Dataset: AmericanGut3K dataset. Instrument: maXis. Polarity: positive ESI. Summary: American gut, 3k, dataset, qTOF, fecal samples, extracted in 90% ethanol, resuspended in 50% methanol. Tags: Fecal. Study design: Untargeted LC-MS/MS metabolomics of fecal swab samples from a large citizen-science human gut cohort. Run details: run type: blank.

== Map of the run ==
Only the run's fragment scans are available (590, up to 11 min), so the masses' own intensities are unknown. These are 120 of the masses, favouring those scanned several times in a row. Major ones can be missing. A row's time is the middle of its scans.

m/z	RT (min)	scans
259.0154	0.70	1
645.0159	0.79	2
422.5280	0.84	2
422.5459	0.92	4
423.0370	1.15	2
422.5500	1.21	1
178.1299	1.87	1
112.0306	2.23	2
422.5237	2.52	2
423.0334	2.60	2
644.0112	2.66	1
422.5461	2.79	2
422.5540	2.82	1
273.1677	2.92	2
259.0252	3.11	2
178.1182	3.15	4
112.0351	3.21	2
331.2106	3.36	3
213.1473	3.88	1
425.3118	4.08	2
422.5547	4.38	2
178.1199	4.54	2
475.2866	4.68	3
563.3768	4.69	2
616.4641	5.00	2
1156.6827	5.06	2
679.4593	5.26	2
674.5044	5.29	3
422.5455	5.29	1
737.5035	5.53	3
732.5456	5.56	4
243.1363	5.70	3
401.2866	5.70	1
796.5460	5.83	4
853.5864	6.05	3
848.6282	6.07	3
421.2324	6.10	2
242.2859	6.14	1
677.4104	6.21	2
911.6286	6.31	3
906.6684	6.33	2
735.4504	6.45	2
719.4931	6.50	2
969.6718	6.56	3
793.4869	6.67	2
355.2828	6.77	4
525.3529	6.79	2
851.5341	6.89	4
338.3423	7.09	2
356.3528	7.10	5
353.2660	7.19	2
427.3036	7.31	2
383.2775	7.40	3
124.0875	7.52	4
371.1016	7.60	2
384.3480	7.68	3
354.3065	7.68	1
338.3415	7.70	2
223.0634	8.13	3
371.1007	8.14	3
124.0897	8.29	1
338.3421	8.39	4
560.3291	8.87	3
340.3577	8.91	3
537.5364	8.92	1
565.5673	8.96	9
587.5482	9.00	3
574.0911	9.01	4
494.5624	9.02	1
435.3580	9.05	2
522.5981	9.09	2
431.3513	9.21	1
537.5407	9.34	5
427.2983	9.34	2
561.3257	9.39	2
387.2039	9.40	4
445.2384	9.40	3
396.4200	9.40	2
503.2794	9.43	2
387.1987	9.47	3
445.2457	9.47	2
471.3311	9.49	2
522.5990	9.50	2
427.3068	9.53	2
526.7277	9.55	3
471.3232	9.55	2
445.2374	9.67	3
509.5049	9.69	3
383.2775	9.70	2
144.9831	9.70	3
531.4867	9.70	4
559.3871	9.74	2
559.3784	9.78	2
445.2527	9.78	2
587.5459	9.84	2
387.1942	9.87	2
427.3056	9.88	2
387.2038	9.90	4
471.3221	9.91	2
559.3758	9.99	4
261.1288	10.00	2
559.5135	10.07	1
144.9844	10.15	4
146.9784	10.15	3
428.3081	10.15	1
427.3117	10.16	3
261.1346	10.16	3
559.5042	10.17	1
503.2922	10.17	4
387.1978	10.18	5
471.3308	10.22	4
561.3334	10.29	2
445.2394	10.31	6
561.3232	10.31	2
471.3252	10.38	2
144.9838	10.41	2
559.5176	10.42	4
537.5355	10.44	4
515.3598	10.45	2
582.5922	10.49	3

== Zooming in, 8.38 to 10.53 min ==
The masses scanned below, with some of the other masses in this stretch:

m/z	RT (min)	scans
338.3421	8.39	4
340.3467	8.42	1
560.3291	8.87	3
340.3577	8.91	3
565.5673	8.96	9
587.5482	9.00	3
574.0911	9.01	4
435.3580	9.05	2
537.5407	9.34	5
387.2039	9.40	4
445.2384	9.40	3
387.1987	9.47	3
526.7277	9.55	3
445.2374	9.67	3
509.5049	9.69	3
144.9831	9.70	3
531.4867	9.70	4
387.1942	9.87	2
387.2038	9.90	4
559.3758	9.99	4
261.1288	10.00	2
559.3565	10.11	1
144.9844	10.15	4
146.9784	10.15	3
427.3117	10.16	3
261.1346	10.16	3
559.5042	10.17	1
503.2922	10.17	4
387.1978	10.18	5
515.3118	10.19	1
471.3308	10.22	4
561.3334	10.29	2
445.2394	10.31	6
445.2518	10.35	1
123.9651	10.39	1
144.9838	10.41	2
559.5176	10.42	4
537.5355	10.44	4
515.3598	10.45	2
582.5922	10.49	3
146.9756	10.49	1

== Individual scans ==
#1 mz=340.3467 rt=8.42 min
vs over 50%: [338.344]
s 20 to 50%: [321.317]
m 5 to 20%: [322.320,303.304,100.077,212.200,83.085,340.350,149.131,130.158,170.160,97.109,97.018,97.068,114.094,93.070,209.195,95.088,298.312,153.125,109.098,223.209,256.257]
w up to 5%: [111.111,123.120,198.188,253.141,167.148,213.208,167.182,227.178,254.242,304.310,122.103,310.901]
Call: Fragments with one fitting formula: 130.158 C8H20N+, 93.070 C7H9+, 83.085 C6H11+.

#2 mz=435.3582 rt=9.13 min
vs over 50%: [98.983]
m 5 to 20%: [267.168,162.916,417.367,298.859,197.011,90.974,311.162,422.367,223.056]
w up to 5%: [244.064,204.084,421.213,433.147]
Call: Tentative composition C24H52O4P+. A better scan would help confirm this.

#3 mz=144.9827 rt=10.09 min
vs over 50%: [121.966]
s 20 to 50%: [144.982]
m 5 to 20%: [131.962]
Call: Likely inorganic or metal-containing ion.

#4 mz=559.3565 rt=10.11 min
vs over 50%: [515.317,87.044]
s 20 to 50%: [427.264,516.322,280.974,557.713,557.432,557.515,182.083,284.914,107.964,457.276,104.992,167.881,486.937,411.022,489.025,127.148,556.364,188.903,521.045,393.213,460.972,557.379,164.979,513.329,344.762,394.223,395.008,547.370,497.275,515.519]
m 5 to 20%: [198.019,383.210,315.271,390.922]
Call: Fragments with one fitting formula: 127.148 C9H19+, 87.044 C4H7O2+.

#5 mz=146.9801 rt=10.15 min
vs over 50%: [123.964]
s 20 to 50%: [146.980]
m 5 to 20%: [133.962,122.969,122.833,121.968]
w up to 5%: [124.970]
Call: Likely inorganic or metal-containing ion.

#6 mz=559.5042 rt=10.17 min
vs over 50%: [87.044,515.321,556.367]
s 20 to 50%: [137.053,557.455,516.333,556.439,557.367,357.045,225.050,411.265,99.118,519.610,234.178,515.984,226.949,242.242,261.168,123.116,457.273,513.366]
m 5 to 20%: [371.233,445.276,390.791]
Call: Fragments with one fitting formula: 123.116 C9H15+, 87.044 C4H7O2+.

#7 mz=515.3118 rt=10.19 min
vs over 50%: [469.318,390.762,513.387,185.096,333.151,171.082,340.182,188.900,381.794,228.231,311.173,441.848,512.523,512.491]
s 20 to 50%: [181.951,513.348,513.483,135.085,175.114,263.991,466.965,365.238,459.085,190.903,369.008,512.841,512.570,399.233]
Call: Tentative composition C29H43N2O6+.

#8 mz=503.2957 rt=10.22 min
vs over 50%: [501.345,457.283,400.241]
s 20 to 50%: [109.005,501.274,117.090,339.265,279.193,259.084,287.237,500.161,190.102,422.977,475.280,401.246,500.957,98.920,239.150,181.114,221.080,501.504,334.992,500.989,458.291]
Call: Tentative composition C27H44NaO7+. A better scan would help confirm this.

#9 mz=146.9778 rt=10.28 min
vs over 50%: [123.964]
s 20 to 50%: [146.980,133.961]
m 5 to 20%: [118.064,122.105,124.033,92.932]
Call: Likely inorganic or metal-containing ion.

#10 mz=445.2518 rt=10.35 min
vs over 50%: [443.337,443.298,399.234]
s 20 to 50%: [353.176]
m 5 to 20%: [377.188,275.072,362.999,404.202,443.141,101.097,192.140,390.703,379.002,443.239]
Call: Losses from the precursor: C5H8 to 377.188. Fragments with one fitting formula: 101.097 C6H13O+.

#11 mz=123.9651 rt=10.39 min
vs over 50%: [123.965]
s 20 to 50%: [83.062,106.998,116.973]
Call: Likely inorganic or metal-containing ion. A better scan would help confirm this.

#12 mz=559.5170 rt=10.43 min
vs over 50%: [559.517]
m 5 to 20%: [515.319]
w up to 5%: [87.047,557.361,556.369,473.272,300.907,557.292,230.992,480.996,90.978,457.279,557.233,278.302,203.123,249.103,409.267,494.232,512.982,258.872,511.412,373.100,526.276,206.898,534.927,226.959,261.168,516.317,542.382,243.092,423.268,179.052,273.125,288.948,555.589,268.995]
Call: Tentative composition C34H68N2NaO2+. Another ion of the same compound would help confirm this.

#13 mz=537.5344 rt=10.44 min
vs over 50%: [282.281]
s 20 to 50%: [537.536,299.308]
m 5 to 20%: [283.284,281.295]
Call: The ion is C34H69N2O2+. A better scan would help confirm this.

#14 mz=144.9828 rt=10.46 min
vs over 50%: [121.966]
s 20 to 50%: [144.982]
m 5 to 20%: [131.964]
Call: Likely inorganic or metal-containing ion.

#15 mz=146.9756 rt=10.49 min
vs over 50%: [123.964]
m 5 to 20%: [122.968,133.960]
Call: Likely inorganic or metal-containing ion.

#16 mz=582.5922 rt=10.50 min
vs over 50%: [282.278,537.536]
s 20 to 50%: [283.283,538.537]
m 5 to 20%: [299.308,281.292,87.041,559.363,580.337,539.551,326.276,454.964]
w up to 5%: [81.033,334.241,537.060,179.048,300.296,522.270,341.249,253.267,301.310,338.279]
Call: Tentatively N-[2-(hexadecanoylamino)ethyl]octadecanamide, CCCCCCCCCCCCCCCCCC(=O)NCCNC(=O)CCCCCCCCCCCCCCC or a related isomer (C36H72N2O2, [M+NH4]+). A better scan would help confirm this.
Fragment ions:
  81.033 C5H5O+
  282.278 C18H36NO+
  537.536 C34H69N2O2+ (C2H7N lost)
  539.551 C34H71N2O2+ (C2H5N lost)

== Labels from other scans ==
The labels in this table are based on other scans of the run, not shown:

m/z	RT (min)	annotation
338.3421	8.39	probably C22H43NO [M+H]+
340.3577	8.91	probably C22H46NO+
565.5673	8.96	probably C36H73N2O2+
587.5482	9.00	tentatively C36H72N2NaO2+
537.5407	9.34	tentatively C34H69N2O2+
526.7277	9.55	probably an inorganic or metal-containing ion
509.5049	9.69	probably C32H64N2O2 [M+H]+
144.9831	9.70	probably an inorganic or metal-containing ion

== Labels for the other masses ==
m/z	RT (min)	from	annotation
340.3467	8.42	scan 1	unlabelled
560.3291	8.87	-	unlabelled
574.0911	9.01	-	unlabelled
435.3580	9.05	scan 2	tentatively C24H52O4P+
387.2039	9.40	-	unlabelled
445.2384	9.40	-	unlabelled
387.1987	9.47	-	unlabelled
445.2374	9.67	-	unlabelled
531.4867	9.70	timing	probably [M+Na]+ of the molecule that gives 509.5049 (C32H64N2O2)
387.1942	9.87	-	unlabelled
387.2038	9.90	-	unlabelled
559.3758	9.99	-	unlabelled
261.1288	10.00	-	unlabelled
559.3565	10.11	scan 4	unlabelled
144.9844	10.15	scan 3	probably an inorganic or metal-containing ion
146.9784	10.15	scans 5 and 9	probably an inorganic or metal-containing ion
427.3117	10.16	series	probably a PEG-type polymer or detergent, one of a series with steps of C2H4O
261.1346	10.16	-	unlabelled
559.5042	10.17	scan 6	unlabelled
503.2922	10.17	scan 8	tentatively C27H44NaO7+
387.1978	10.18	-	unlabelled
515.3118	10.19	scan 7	tentatively C29H43N2O6+
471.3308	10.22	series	probably a PEG-type polymer or detergent, one of a series with steps of C2H4O
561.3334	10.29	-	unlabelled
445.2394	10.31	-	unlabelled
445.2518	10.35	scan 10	unlabelled
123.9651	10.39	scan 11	probably an inorganic or metal-containing ion
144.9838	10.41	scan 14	probably an inorganic or metal-containing ion
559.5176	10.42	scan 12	tentatively C34H68N2NaO2+
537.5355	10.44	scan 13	probably C34H69N2O2+
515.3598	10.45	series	probably a PEG-type polymer or detergent, one of a series with steps of C2H4O
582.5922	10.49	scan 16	tentatively N-[2-(hexadecanoylamino)ethyl]octadecanamide or an isomer, C36H72N2O2 [M+NH4]+, usually a lab contaminant
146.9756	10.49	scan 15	probably an inorganic or metal-containing ion

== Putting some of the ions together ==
- At 9.69 min, 2 masses probably come from one molecule, C32H64N2O2: 509.5049 [M+H]+ and 531.4867 [M+Na]+.